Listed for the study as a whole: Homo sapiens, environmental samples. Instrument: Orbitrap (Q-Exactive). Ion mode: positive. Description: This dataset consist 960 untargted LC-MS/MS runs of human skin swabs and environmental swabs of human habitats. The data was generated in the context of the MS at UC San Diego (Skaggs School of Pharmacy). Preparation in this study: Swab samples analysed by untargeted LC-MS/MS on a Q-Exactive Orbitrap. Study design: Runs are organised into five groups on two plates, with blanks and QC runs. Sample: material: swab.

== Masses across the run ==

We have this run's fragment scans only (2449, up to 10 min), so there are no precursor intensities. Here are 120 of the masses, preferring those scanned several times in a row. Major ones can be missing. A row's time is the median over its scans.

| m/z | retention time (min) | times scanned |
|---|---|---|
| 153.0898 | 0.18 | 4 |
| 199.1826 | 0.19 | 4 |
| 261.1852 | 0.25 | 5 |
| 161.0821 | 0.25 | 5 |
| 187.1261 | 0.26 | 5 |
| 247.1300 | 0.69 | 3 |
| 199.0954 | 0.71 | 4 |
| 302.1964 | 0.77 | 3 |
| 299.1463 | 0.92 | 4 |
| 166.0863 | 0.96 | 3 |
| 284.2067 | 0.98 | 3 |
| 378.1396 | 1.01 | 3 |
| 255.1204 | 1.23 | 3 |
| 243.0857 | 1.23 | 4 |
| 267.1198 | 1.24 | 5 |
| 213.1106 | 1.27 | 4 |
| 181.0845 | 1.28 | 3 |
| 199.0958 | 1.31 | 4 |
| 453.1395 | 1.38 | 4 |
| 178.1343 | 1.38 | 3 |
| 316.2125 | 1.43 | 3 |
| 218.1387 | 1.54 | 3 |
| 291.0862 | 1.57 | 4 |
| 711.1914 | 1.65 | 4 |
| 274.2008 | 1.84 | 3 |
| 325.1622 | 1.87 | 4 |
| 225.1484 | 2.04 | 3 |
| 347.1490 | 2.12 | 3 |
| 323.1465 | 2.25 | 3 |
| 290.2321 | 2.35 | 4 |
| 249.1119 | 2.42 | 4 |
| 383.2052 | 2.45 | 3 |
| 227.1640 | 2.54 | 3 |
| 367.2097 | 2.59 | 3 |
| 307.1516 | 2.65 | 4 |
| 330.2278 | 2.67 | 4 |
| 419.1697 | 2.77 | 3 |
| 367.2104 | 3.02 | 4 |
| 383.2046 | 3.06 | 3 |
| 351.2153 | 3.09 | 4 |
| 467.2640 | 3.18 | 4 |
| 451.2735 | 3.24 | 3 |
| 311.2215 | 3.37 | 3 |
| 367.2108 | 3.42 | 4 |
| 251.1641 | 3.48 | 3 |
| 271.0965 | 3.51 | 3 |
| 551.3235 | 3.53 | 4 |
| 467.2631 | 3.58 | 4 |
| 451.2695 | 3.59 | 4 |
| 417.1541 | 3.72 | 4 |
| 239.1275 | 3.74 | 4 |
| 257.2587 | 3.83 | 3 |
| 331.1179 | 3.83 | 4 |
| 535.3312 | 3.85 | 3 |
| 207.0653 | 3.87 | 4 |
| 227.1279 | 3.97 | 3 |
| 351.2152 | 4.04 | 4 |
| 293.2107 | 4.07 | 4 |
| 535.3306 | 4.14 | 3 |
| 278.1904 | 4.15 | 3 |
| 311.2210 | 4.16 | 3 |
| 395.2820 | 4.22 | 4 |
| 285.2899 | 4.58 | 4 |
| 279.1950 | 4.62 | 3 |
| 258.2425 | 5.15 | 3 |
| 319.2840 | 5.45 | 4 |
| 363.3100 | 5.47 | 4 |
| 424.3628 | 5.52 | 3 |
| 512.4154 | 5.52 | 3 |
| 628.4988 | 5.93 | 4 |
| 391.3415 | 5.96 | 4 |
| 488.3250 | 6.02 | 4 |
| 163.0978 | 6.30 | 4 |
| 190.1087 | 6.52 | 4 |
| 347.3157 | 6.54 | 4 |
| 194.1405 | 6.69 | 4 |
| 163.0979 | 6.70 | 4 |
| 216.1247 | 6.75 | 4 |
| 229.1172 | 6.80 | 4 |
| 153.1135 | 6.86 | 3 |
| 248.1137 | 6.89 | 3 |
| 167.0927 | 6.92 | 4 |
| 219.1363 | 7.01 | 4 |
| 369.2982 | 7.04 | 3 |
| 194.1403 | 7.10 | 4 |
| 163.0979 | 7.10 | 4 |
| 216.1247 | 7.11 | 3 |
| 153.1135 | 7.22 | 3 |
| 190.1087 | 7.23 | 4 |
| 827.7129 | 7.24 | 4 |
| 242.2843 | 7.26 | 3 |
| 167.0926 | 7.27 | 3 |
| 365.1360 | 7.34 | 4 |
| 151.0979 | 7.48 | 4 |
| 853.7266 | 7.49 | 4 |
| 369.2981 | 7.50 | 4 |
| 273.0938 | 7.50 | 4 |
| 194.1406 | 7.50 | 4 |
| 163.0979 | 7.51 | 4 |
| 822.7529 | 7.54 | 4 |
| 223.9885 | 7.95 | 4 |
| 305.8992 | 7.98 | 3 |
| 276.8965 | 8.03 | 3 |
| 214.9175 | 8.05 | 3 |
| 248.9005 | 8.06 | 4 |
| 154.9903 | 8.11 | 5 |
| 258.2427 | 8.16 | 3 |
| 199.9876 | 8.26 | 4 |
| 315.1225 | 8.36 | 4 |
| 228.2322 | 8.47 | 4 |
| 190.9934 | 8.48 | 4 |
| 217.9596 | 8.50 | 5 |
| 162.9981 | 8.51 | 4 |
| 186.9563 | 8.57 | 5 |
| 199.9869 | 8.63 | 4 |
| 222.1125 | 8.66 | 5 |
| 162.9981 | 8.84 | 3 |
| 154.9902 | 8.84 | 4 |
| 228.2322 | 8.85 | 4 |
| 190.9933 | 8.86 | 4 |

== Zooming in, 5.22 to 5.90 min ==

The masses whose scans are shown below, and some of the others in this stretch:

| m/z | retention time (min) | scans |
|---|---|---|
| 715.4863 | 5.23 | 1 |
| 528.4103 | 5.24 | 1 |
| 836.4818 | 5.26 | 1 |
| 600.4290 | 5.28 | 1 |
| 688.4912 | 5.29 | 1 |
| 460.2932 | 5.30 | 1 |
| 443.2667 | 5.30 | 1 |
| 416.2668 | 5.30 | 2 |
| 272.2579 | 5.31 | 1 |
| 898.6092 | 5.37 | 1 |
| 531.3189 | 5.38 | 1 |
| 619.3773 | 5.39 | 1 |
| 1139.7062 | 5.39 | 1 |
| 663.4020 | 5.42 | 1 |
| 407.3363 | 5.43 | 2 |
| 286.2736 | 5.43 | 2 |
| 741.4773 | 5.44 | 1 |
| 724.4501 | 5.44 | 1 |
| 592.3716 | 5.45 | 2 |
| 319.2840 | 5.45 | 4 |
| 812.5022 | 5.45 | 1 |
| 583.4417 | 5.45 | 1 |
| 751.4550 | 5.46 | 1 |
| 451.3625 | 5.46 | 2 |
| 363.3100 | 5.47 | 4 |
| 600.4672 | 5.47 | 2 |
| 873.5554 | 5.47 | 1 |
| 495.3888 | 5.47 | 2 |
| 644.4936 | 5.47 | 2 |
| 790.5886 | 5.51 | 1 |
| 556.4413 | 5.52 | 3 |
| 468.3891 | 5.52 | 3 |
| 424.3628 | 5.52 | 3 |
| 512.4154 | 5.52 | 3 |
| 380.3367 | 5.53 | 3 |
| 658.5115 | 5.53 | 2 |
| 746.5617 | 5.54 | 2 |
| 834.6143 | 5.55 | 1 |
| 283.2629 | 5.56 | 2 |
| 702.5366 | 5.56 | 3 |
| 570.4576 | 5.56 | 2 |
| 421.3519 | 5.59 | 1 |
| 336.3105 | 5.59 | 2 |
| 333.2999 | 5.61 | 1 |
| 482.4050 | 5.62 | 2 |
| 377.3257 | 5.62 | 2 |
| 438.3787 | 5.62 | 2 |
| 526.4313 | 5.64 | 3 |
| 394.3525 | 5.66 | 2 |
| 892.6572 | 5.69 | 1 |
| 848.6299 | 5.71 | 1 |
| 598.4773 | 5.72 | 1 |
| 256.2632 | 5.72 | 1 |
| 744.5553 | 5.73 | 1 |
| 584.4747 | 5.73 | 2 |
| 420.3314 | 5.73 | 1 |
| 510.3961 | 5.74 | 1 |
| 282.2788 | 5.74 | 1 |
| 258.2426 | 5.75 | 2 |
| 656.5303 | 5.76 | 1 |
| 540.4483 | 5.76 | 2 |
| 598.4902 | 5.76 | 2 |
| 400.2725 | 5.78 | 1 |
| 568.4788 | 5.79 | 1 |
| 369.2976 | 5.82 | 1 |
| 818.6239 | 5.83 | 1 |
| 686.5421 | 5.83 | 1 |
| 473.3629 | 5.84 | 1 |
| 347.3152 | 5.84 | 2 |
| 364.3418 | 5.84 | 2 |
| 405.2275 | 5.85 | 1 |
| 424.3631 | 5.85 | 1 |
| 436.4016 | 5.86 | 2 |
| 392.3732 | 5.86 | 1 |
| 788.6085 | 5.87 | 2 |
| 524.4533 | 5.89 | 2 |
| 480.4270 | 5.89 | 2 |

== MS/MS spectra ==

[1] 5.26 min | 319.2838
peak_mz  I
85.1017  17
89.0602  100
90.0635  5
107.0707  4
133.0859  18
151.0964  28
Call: Formula C18H38O4, ion [M+H]+. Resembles Triethylene Glycol Monododecyl Ether (CCCCCCCCCCCCOCCOCCOCCO) but not peak for peak; possibly an isomer. The spectrum does not place double bonds or branches.
Peak assignments:
m/z 85.1017 C6H13+
m/z 107.0707 C4H11O3+
m/z 151.0964 C6H15O4+

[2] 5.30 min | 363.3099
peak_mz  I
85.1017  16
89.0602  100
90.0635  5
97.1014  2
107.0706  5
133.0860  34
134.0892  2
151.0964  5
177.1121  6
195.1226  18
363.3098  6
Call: Ion formula C20H43O5+; adduct and structure open. Likely class: Organooxygen compounds.
Peak assignments:
m/z 85.1017 C6H13+
m/z 107.0706 C4H11O3+
m/z 151.0964 C6H15O4+
m/z 195.1226 C8H19O5+
m/z 363.3098 precursor

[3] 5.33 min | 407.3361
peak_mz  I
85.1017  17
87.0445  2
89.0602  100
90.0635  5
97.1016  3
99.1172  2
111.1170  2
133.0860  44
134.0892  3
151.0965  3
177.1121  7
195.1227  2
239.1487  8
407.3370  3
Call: Tentative: Laureth-5 (C22H46O6, [M+H]+), CCCCCCCCCCCCOCCOCCOCCOCCOCCO, or a close isomer. Branching and double-bond position are not determined by this spectrum. Belongs to Organic oxygen compounds > Organooxygen compounds.
Peak assignments:
m/z 85.1017 C6H13+
m/z 97.1016 C7H13+
m/z 99.1172 C7H15+
m/z 111.1170 C8H15+
m/z 151.0965 C6H15O4+
m/z 195.1227 C8H19O5+
m/z 239.1487 C10H23O6+
m/z 407.3370 precursor

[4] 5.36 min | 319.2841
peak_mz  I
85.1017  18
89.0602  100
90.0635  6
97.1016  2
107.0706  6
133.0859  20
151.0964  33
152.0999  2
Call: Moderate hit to Triethylene Glycol Monododecyl Ether, CCCCCCCCCCCCOCCOCCOCCO; C18H38O4 as [M+H]+. The formula is firmer than the structure. Branching and double-bond position are not determined by this spectrum.
Peak assignments:
m/z 85.1017 C6H13+
m/z 97.1016 C7H13+
m/z 107.0706 C4H11O3+
m/z 151.0964 C6H15O4+

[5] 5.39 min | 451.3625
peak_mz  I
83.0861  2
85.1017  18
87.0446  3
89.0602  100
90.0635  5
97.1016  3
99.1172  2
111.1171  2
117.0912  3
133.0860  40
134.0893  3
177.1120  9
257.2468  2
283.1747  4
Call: Ion formula C24H51O7+; adduct and structure open.
Peak assignments:
m/z 85.1017 C6H13+

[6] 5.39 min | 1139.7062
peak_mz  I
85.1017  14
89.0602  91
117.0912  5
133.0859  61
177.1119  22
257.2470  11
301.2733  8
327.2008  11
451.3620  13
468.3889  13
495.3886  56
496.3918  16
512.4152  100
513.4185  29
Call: Fragments with one fitting formula: 133.0859 C6H13O3+, 117.0912 C6H13O2+, 89.0602 C4H9O2+, 85.1017 C6H13+. Often a marker: 133.0859 (polyethylene glycol unit), 89.0602 (polyethylene glycol unit); isomers are possible.

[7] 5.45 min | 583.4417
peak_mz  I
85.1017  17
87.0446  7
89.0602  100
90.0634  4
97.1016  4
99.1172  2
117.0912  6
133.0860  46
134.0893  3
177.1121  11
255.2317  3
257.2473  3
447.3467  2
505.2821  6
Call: Likely Polidocanol, CCCCCCCCCCCCOCCOCCOCCOCCOCCOCCOCCOCCOCCO or a close isomer (C30H62O10, [M+H]+). Likely class: Organooxygen compounds.
Peak assignments:
m/z 85.1017 C6H13+
m/z 87.0446 C4H7O2+
m/z 89.0602 C4H9O2+
m/z 117.0912 C6H13O2+
m/z 133.0860 C6H13O3+
m/z 177.1121 C8H17O4+

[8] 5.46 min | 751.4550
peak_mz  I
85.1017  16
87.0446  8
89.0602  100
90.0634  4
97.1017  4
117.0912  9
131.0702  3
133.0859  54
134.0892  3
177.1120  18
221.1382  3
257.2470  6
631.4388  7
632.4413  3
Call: [M+H]+ of C34H70O15S; a weak lead is CCCCCCCCCCCCOCCOCCOCCOCCOCCOCCOCCOCCOCCOCCOCCOS(=O)(=O)O or something close to it.
Peak assignments:
m/z 85.1017 C6H13+
m/z 87.0446 C4H7O2+
m/z 89.0602 C4H9O2+
m/z 97.1017 C7H13+
m/z 117.0912 C6H13O2+
m/z 133.0859 C6H13O3+
m/z 177.1120 C8H17O4+
m/z 257.2470 C16H33O2+
Candidates for C34H70O15S [M+H]+, with the chance of each:
CCCCCCCCCCCCOCCOCCOCCOCCOCCOCCOCCOCCOCCOCCOCCOS(=O)(=O)O, p=0.38
other, p=0.62

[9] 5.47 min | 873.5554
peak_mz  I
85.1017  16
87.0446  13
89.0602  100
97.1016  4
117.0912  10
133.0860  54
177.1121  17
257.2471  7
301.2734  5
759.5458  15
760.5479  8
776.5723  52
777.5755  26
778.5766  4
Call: Fragments with one fitting formula: 133.0860 C6H13O3+, 117.0912 C6H13O2+, 89.0602 C4H9O2+, 87.0446 C4H7O2+, 85.1017 C6H13+. Often a marker: 133.0860 (polyethylene glycol unit), 89.0602 (polyethylene glycol unit); isomers are possible.

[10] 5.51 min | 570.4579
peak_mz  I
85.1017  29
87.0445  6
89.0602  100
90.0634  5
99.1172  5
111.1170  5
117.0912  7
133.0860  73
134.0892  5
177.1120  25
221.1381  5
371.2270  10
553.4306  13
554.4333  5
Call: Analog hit: Polidocanol | CCCCCCCCCCCCOCCOCCOCCOCCOCCOCCOCCOCCOCCO | [M+NH4]+ | delta -30.0106 | -CH2O. Ion C29H64NO9+, neutral C29H60O9. Treat the relationship as a lead only.
Peak assignments:
m/z 85.1017 C6H13+
m/z 87.0445 C4H7O2+
m/z 89.0602 C4H9O2+
m/z 99.1172 C7H15+
m/z 111.1170 C8H15+
m/z 117.0912 C6H13O2+
m/z 133.0860 C6H13O3+
m/z 177.1120 C8H17O4+
m/z 221.1381 C10H21O5+
m/z 371.2270 C16H35O9+
m/z 553.4306 C29H61O9+ (NH3 lost)

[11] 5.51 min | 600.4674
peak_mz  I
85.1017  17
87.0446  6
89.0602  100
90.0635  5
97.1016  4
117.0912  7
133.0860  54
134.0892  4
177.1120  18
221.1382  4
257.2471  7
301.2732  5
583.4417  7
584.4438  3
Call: Appears at about the same time as scan 7, and together they fit one molecule, C30H62O10, as [M+H]+ there and [M+NH4]+ here. The ion is then C30H66NO10+.
Peak assignments:
m/z 85.1017 C6H13+
m/z 87.0446 C4H7O2+
m/z 89.0602 C4H9O2+
m/z 117.0912 C6H13O2+
m/z 133.0860 C6H13O3+
m/z 177.1120 C8H17O4+
m/z 257.2471 C16H33O2+
m/z 301.2732 C18H37O3+
m/z 583.4417 C30H63O10+ (NH3 lost)
Candidates for C30H62O10 [M+NH4]+, with the chance of each:
CCCCCCCCCCOCC(C)OCC(C)OCCOCCOCCOCCOCCOCCOCCO, p=0.51
Polidocanol, CCCCCCCCCCCCOCCOCCOCCOCCOCCOCCOCCOCCOCCO, p=0.03
other, p=0.46

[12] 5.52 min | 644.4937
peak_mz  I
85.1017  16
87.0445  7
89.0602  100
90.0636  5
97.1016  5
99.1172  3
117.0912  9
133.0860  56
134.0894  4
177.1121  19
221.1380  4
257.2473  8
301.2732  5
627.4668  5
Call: Level 3: related to the [M+NH4]+ ion of Polidocanol, CCCCCCCCCCCCOCCOCCOCCOCCOCCOCCOCCOCCOCCO, with +C2H4O (+44.0262 Da). That gives C32H66O11 ([M+NH4]+). Treat the relationship as a lead only.
Peak assignments:
m/z 85.1017 C6H13+
m/z 87.0445 C4H7O2+
m/z 89.0602 C4H9O2+
m/z 97.1016 C7H13+
m/z 99.1172 C7H15+
m/z 117.0912 C6H13O2+
m/z 133.0860 C6H13O3+
m/z 177.1121 C8H17O4+
m/z 221.1380 C10H21O5+
m/z 257.2473 C16H33O2+
m/z 301.2732 C18H37O3+
m/z 627.4668 C32H67O11+ (NH3 lost)

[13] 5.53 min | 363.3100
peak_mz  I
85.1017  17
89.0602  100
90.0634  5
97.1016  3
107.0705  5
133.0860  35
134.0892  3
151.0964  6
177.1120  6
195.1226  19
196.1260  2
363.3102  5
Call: Ion formula C20H43O5+; adduct and structure open. Likely class: Organooxygen compounds.
Peak assignments:
m/z 85.1017 C6H13+
m/z 107.0705 C4H11O3+
m/z 151.0964 C6H15O4+
m/z 195.1226 C8H19O5+
m/z 363.3102 precursor

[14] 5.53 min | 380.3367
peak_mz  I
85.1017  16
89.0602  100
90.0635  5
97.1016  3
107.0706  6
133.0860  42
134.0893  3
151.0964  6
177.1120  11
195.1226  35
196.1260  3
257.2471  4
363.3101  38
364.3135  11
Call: Likely 3,6,9,12-Tetraoxatetracosan-1-ol, CCCCCCCCCCCCOCCOCCOCCOCCO or a close isomer (C20H42O5, [M+NH4]+). Likely class: Organooxygen compounds.
Peak assignments:
m/z 85.1017 C6H13+
m/z 107.0706 C4H11O3+
m/z 151.0964 C6H15O4+
m/z 195.1226 C8H19O5+
m/z 363.3101 C20H43O5+ (NH3 lost)

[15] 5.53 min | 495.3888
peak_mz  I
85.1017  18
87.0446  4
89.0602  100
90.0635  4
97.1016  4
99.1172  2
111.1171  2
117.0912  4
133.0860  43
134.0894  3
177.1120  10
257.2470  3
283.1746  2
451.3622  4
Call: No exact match. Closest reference: Laureth-5, CCCCCCCCCCCCOCCOCCOCCOCCOCCO ([M+H]+ 407.3367), shifted by +88.0524 (+C4H8O2). Likely C26H54O8, observed as [M+H]+. The link is tentative.
Peak assignments:
m/z 85.1017 C6H13+
m/z 87.0446 C4H7O2+
m/z 89.0602 C4H9O2+
m/z 97.1016 C7H13+
m/z 99.1172 C7H15+
m/z 111.1171 C8H15+
m/z 117.0912 C6H13O2+
m/z 133.0860 C6H13O3+
m/z 177.1120 C8H17O4+
m/z 257.2470 C16H33O2+
m/z 283.1746 C12H27O7+

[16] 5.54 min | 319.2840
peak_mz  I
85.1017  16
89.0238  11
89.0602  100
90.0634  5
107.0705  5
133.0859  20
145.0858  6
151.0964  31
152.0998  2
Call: Level 3: C18H38O4 | [M+H]+ | Triethylene Glycol Monododecyl Ether or isomer | C(CCCCC)CCCCCCOCCOCCOCCO Chain, branch and double-bond positions are not determined.
Peak assignments:
m/z 85.1017 C6H13+
m/z 107.0705 C4H11O3+
m/z 151.0964 C6H15O4+

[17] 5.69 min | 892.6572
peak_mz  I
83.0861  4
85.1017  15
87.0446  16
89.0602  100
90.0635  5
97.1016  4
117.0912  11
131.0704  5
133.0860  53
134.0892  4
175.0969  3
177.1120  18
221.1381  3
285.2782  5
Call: [M+NH4]+ of C44H90O16; a weak lead is CCCCCCCCCCCCCCOCCOCCOCCOCCOCCOCCOCCOCCOCCOCCOCCOCCOCCOCCOCCO or something close to it.
Peak assignments:
m/z 85.1017 C6H13+
m/z 87.0446 C4H7O2+
m/z 89.0602 C4H9O2+
m/z 97.1016 C7H13+
m/z 117.0912 C6H13O2+
m/z 131.0704 C6H11O3+
m/z 133.0860 C6H13O3+
m/z 177.1120 C8H17O4+
m/z 285.2782 C18H37O2+
Candidates for C44H90O16 [M+NH4]+, with the chance of each:
CCCCCCCCCCCCCCOCCOCCOCCOCCOCCOCCOCCOCCOCCOCCOCCOCCOCCOCCOCCO, p=0.33
other, p=0.67

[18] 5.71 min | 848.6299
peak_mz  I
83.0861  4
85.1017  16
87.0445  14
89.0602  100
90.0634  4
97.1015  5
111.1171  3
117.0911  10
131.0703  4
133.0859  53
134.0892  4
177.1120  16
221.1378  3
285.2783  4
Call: Ion C42H90NO15+, likely [M+NH4]+ of C42H86O15; structure open.
Peak assignments:
m/z 85.1017 C6H13+
m/z 87.0445 C4H7O2+
m/z 89.0602 C4H9O2+
m/z 97.1015 C7H13+
m/z 117.0911 C6H13O2+
m/z 133.0859 C6H13O3+
m/z 177.1120 C8H17O4+
m/z 285.2783 C18H37O2+
Candidates for C42H86O15 [M+NH4]+, with the chance of each:
CCCCCCCCCCCCCCOCCOCCOCCOCCOCCOCCOCCOCCOCCOCCOCCOCCOCCOCCO, p=0.47
other, p=0.53

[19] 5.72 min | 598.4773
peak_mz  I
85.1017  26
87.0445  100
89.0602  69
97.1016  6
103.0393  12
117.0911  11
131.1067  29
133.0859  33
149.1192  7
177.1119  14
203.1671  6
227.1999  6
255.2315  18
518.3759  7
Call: Fragments with one fitting formula: 133.0859 C6H13O3+, 131.1067 C7H15O2+, 117.0911 C6H13O2+, 103.0393 C4H7O3+, 97.1016 C7H13+, 89.0602 C4H9O2+, 87.0445 C4H7O2+, 85.1017 C6H13+. Often a marker: 133.0859 (polyethylene glycol unit), 89.0602 (polyethylene glycol unit); isomers are possible.

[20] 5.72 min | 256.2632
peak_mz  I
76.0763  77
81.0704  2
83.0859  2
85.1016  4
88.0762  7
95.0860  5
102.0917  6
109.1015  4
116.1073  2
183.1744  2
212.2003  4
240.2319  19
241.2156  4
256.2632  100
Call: Ion C16H34NO+, likely [M+H]+ of C16H33NO; structure open.
Peak assignments:
m/z 76.0763 C3H10NO+
m/z 85.1016 C6H13+
m/z 88.0762 C4H10NO+
m/z 95.0860 C7H11+
m/z 102.0917 C5H12NO+
m/z 109.1015 C8H13+
m/z 212.2003 C13H26NO+ (C3H8 lost)
m/z 240.2319 C15H30NO+ (CH4 lost)
m/z 256.2632 precursor

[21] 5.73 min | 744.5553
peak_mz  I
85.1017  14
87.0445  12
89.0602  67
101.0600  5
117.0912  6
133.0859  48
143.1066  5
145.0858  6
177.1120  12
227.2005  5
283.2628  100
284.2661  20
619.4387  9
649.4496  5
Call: Best ion formula, uncertain: C38H79O13+. What was isolated is the M+1 isotope of that ion.

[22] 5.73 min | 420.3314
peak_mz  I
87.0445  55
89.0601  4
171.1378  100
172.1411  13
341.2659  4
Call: Likely Triethylene glycol bis(2-ethylhexanoate), CCCCC(CC)C(=O)OCCOCCOCCOC(=O)C(CC)CCCC (C22H42O6, [M+NH4]+). A better scan would help confirm this.
Peak assignments:
m/z 87.0445 C4H7O2+
m/z 171.1378 C10H19O2+
Candidates for C22H42O6 [M+NH4]+, with the chance of each:
Triethylene glycol bis(2-ethylhexanoate), CCCCC(CC)C(=O)OCCOCCOCCOC(=O)C(CC)CCCC, p=0.75
other, p=0.25

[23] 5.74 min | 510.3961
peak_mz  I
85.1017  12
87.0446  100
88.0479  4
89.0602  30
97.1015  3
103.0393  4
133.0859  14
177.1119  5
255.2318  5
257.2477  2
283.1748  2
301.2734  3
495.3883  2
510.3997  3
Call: Fragments with one fitting formula: 133.0859 C6H13O3+, 89.0602 C4H9O2+, 87.0446 C4H7O2+, 85.1017 C6H13+. Often a marker: 89.0602 (polyethylene glycol unit); isomers are possible.

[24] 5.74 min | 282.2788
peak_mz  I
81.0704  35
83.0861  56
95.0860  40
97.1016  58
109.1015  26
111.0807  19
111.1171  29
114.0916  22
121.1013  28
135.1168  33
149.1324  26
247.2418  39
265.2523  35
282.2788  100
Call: Tentatively the lipid FA 18:1 amide (C18H35NO, [M+H]+).
Peak assignments:
m/z 81.0704 C6H9+
m/z 83.0861 C6H11+
m/z 95.0860 C7H11+
m/z 97.1016 C7H13+
m/z 109.1015 C8H13+
m/z 111.0807 C7H11O+
m/z 111.1171 C8H15+
m/z 114.0916 C6H12NO+
m/z 121.1013 C9H13+
m/z 135.1168 C10H15+
m/z 149.1324 C11H17+
m/z 247.2418 C18H31+ (H2O + NH3 lost)
m/z 265.2523 C18H33O+ (NH3 lost)
m/z 282.2788 precursor

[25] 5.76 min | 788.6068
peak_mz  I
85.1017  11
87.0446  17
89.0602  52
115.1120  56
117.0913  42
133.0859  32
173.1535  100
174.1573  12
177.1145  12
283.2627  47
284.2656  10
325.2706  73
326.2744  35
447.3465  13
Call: Best ion formula, uncertain: C40H86NO13+.
Peak assignments:
m/z 85.1017 C6H13+
m/z 87.0446 C4H7O2+
m/z 89.0602 C4H9O2+
m/z 115.1120 C7H15O+
m/z 117.0913 C6H13O2+
m/z 133.0859 C6H13O3+
m/z 173.1535 C10H21O2+
m/z 177.1145 C11H15NO+•
m/z 283.2627 C18H35O2+

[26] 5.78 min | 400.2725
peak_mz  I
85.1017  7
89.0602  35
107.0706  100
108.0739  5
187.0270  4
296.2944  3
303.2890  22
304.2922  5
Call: [M+NH4]+ of C18H38O6S; a weak lead is 2-(2-tetradecoxyethoxy)ethyl hydrogen sulfate, CCCCCCCCCCCCCCOCCOCCOS(=O)(=O)O or something close to it. Likely class: Organic sulfuric acids and derivatives.
Peak assignments:
m/z 85.1017 C6H13+
m/z 89.0602 C4H9O2+
m/z 107.0706 C4H11O3+
m/z 303.2890 C18H39O3+ (H3NO3S lost)

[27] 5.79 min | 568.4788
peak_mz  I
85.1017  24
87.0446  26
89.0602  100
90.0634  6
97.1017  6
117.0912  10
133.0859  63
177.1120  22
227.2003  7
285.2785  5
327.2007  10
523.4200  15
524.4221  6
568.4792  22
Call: [M+NH4]+ of C30H62O8; a weak lead is CCCCCCCCCCCCCCCCOCCOCCOCCOCCOCCOCCOCCO or something close to it.
Peak assignments:
m/z 85.1017 C6H13+
m/z 87.0446 C4H7O2+
m/z 97.1017 C7H13+
m/z 117.0912 C6H13O2+
m/z 227.2003 C14H27O2+
m/z 285.2785 C18H37O2+
m/z 327.2007 C14H31O8+
m/z 523.4200 C28H59O8+ (C2H7N lost)
m/z 568.4792 precursor

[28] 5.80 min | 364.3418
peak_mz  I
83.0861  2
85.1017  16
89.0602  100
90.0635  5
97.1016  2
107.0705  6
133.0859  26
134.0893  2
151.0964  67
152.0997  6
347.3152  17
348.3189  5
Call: [M+NH4]+ of C20H42O4; a weak lead is 2-[2-(2-tetradecoxyethoxy)ethoxy]ethanol, CCCCCCCCCCCCCCOCCOCCOCCO or something close to it. Likely class: Organooxygen compounds.
Peak assignments:
m/z 85.1017 C6H13+
m/z 107.0705 C4H11O3+
m/z 151.0964 C6H15O4+
m/z 347.3152 C20H43O4+ (NH3 lost)

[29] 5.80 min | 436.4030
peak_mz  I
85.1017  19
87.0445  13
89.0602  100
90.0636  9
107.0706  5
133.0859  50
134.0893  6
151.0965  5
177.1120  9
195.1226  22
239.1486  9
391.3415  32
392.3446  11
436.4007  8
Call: Fragments with one fitting formula: 133.0859 C6H13O3+, 89.0602 C4H9O2+, 87.0445 C4H7O2+, 85.1017 C6H13+. Often a marker: 133.0859 (polyethylene glycol unit), 89.0602 (polyethylene glycol unit); isomers are possible.

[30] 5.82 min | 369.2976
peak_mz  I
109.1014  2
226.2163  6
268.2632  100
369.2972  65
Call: Appears at about the same time as scan 28, and the two masses fit one molecule, C20H42O4, as [M+NH4]+ there and [M+Na]+ here. The ion is then C20H42NaO4+.

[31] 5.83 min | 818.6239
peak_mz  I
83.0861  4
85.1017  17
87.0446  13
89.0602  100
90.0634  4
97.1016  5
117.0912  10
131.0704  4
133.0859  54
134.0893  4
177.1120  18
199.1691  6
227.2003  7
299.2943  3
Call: Ion C41H88NO14+, likely [M+NH4]+ of C41H84O14; structure open.
Peak assignments:
m/z 83.0861 C6H11+
m/z 85.1017 C6H13+
m/z 87.0446 C4H7O2+
m/z 89.0602 C4H9O2+
m/z 97.1016 C7H13+
m/z 117.0912 C6H13O2+
m/z 131.0704 C6H11O3+
m/z 133.0859 C6H13O3+
m/z 177.1120 C8H17O4+
m/z 199.1691 C12H23O2+
m/z 227.2003 C14H27O2+
Candidates for C41H84O14 [M+NH4]+, with the chance of each:
CCCCCCCCCCCCCCCOCCOCCOCCOCCOCCOCCOCCOCCOCCOCCOCCOCCOCCO, p=0.50
other, p=0.50

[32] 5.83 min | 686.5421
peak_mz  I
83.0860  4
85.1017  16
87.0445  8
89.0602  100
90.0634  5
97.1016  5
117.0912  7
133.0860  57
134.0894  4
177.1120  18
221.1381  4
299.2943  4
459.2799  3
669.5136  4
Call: [M+NH4]+ of C35H72O11; a weak lead is CCCCCCCCCCCCCCCOCCOCCOCCOCCOCCOCCOCCOCCOCCOCCO or something close to it. Likely class: Organooxygen compounds.
Peak assignments:
m/z 85.1017 C6H13+
m/z 87.0445 C4H7O2+
m/z 89.0602 C4H9O2+
m/z 97.1016 C7H13+
m/z 117.0912 C6H13O2+
m/z 133.0860 C6H13O3+
m/z 177.1120 C8H17O4+
Candidates for C35H72O11 [M+NH4]+, with the chance of each:
CCCCCCCCCCCCCCCOCCOCCOCCOCCOCCOCCOCCOCCOCCOCCO, p=0.40
other, p=0.60

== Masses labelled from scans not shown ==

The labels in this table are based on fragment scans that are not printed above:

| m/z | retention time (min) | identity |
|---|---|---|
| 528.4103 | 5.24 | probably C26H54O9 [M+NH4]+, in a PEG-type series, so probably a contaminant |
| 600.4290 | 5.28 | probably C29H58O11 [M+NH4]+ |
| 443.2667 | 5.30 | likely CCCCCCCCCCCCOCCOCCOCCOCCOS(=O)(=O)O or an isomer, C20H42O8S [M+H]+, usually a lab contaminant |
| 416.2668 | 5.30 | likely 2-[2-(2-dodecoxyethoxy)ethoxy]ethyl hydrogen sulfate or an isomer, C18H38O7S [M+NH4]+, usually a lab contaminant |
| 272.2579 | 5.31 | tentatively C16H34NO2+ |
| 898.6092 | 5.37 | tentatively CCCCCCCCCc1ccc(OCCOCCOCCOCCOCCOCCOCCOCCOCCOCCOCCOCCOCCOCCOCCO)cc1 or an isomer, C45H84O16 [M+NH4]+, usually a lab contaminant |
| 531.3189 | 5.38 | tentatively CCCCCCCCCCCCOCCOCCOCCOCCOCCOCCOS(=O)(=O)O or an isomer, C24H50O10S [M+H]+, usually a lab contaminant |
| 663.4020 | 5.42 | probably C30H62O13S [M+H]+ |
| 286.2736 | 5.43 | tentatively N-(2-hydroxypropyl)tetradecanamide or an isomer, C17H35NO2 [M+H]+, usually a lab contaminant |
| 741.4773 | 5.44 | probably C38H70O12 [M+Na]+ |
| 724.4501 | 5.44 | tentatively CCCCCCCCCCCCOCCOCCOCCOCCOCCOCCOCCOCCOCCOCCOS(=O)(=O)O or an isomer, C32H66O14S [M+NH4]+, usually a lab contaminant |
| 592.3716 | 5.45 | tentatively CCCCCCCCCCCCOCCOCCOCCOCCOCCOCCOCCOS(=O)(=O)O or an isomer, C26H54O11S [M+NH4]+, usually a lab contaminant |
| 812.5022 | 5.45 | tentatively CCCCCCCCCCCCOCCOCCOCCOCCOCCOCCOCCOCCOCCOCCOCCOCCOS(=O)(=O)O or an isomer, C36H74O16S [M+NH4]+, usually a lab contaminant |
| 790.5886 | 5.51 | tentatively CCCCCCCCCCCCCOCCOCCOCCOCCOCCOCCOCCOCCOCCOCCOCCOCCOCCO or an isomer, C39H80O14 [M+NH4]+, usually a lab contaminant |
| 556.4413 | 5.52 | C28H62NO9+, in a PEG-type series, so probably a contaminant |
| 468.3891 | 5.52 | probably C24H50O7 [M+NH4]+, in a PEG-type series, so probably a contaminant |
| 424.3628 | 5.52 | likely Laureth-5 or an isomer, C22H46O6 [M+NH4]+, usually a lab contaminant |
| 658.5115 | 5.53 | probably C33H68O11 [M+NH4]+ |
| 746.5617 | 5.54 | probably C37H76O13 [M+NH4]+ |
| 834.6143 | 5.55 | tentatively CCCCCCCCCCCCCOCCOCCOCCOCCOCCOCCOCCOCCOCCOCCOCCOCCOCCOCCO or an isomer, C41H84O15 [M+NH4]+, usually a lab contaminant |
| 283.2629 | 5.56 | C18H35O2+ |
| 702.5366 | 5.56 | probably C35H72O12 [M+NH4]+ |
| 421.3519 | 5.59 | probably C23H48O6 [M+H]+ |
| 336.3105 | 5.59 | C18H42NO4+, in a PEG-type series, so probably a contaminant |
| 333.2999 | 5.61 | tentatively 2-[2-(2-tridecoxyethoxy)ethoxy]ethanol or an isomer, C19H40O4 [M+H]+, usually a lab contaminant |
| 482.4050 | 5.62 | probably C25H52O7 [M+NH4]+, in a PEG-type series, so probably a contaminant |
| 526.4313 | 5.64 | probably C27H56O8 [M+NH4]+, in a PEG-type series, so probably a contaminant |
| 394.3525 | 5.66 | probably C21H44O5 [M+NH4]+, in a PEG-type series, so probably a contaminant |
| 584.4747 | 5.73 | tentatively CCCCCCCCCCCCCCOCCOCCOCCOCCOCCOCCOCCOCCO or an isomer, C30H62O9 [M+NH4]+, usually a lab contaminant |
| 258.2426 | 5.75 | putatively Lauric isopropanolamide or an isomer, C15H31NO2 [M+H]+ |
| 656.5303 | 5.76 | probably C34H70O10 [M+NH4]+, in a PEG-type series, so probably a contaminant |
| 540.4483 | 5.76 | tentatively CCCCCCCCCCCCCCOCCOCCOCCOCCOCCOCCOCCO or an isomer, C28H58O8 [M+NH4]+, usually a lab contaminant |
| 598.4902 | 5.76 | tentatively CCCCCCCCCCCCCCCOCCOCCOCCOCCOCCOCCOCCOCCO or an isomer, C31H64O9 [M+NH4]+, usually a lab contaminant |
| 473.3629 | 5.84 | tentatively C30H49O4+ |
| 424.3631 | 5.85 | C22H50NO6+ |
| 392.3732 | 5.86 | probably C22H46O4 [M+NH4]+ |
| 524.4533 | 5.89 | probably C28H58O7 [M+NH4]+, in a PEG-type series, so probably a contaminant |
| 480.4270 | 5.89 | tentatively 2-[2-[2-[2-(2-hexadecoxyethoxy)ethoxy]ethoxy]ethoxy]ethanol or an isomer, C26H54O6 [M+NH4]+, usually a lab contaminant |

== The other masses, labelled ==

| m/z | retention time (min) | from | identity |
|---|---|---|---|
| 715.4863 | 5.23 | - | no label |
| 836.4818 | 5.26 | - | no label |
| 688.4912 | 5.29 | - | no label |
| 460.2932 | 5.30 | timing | probably [M+NH4]+ of the molecule that gives 443.2667 (likely CCCCCCCCCCCCOCCOCCOCCOCCOS(=O)(=O)O or an isomer), usually a lab contaminant |
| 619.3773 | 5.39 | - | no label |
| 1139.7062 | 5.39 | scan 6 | no label |
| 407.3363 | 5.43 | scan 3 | tentatively Laureth-5 or an isomer, C22H46O6 [M+H]+, usually a lab contaminant |
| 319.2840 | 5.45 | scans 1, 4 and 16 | tentatively Triethylene Glycol Monododecyl Ether or an isomer, C18H38O4 [M+H]+, usually a lab contaminant |
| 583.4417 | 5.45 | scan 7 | likely Polidocanol or an isomer, C30H62O10 [M+H]+, usually a lab contaminant |
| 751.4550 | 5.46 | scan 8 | tentatively CCCCCCCCCCCCOCCOCCOCCOCCOCCOCCOCCOCCOCCOCCOCCOS(=O)(=O)O or an isomer, C34H70O15S [M+H]+, usually a lab contaminant |
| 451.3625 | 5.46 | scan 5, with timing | probably [M+H]+ of the molecule that gives 468.3891 (C24H50O7), in a PEG-type series, so probably a contaminant |
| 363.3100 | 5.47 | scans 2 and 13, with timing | probably [M+H]+ of the molecule that gives 380.3367 (likely 3,6,9,12-Tetraoxatetracosan-1-ol or an isomer), usually a lab contaminant |
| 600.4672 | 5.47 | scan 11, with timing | probably [M+NH4]+ of the molecule that gives 583.4417 (likely Polidocanol or an isomer), usually a lab contaminant |
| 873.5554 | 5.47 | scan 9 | no label |
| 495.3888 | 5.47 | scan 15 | probably C26H54O8 [M+H]+, in a PEG-type series, so probably a contaminant |
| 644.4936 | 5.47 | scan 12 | probably C32H66O11 [M+NH4]+, in a PEG-type series, so probably a contaminant |
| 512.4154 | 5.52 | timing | probably [M+NH4]+ of the molecule that gives 495.3888 (C26H54O8), in a PEG-type series, so probably a contaminant |
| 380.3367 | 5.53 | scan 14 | likely 3,6,9,12-Tetraoxatetracosan-1-ol or an isomer, C20H42O5 [M+NH4]+, usually a lab contaminant |
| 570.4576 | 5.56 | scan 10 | probably C29H60O9 [M+NH4]+, in a PEG-type series, so probably a contaminant |
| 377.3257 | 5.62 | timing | probably [M+H]+ of the molecule that gives 394.3525 (C21H44O5), in a PEG-type series, so probably a contaminant |
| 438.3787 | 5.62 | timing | probably [M+NH4]+ of the molecule that gives 421.3519 (C23H48O6) |
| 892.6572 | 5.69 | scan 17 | tentatively CCCCCCCCCCCCCCOCCOCCOCCOCCOCCOCCOCCOCCOCCOCCOCCOCCOCCOCCOCCO or an isomer, C44H90O16 [M+NH4]+, usually a lab contaminant |
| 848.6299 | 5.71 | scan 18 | probably C42H86O15 [M+NH4]+, in a PEG-type series, so probably a contaminant |
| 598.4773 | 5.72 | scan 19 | no label |
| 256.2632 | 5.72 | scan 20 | probably C16H33NO [M+H]+ |
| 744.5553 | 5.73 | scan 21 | perhaps an isotope peak of C38H79O13+ |
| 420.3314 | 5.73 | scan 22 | likely Triethylene glycol bis(2-ethylhexanoate), C22H42O6 [M+NH4]+, usually a lab contaminant |
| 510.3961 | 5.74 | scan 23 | no label |
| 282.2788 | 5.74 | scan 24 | tentatively FA 18:1 amide, C18H35NO [M+H]+, usually a lab contaminant |
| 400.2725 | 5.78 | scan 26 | tentatively 2-(2-tetradecoxyethoxy)ethyl hydrogen sulfate or an isomer, C18H38O6S [M+NH4]+, usually a lab contaminant |
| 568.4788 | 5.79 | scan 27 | tentatively CCCCCCCCCCCCCCCCOCCOCCOCCOCCOCCOCCOCCO or an isomer, C30H62O8 [M+NH4]+, usually a lab contaminant |
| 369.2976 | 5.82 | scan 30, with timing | probably [M+Na]+ of the molecule that gives 364.3418 (tentatively 2-[2-(2-tetradecoxyethoxy)ethoxy]ethanol or an isomer), usually a lab contaminant |
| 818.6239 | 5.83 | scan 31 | probably C41H84O14 [M+NH4]+ |
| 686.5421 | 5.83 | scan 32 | tentatively CCCCCCCCCCCCCCCOCCOCCOCCOCCOCCOCCOCCOCCOCCOCCO or an isomer, C35H72O11 [M+NH4]+, usually a lab contaminant |
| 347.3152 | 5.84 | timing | probably [M+H]+ of the molecule that gives 364.3418 (tentatively 2-[2-(2-tetradecoxyethoxy)ethoxy]ethanol or an isomer), usually a lab contaminant |
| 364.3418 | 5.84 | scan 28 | tentatively 2-[2-(2-tetradecoxyethoxy)ethoxy]ethanol or an isomer, C20H42O4 [M+NH4]+, usually a lab contaminant |
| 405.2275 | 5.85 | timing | probably [M+Na]+ of the molecule that gives 400.2725 (C18H38O6S), usually a lab contaminant |
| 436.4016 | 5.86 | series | likely a PEG-type polymer or detergent, in a series with steps of C2H4O |
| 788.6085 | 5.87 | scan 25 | tentatively C40H86NO13+ |

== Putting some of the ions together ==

- At 5.30 min, 2 masses probably come from one molecule, likely CCCCCCCCCCCCOCCOCCOCCOCCOS(=O)(=O)O or an isomer (C20H42O8S), usually a lab contaminant: 443.2667 [M+H]+ and 460.2932 [M+NH4]+.
- At 5.45 min, 2 masses probably come from one molecule, likely Polidocanol or an isomer (C30H62O10), usually a lab contaminant: 583.4417 [M+H]+ and 600.4672 [M+NH4]+.
- At 5.47 min, 2 masses probably come from one molecule, C26H54O8, in a PEG-type series, so probably a contaminant: 495.3888 [M+H]+ and 512.4154 [M+NH4]+.
- At 5.52 min, 2 masses probably come from one molecule, C24H50O7, in a PEG-type series, so probably a contaminant: 468.3891 [M+NH4]+ and 451.3625 [M+H]+.
- At 5.53 min, 2 masses probably come from one molecule, likely 3,6,9,12-Tetraoxatetracosan-1-ol or an isomer (C20H42O5), usually a lab contaminant: 380.3367 [M+NH4]+ and 363.3100 [M+H]+.
- At 5.59 min, 2 masses probably come from one molecule, C23H48O6: 421.3519 [M+H]+ and 438.3787 [M+NH4]+.
- At 5.66 min, 2 masses probably come from one molecule, C21H44O5, in a PEG-type series, so probably a contaminant: 394.3525 [M+NH4]+ and 377.3257 [M+H]+.
- At 5.78 min, 2 masses probably come from one molecule, tentatively 2-(2-tetradecoxyethoxy)ethyl hydrogen sulfate or an isomer (C18H38O6S), usually a lab contaminant: 400.2725 [M+NH4]+ and 405.2275 [M+Na]+.
- At 5.84 min, 3 masses probably come from one molecule, tentatively 2-[2-(2-tetradecoxyethoxy)ethoxy]ethanol or an isomer (C20H42O4), usually a lab contaminant: 364.3418 [M+NH4]+, 347.3152 [M+H]+ and 369.2976 [M+Na]+.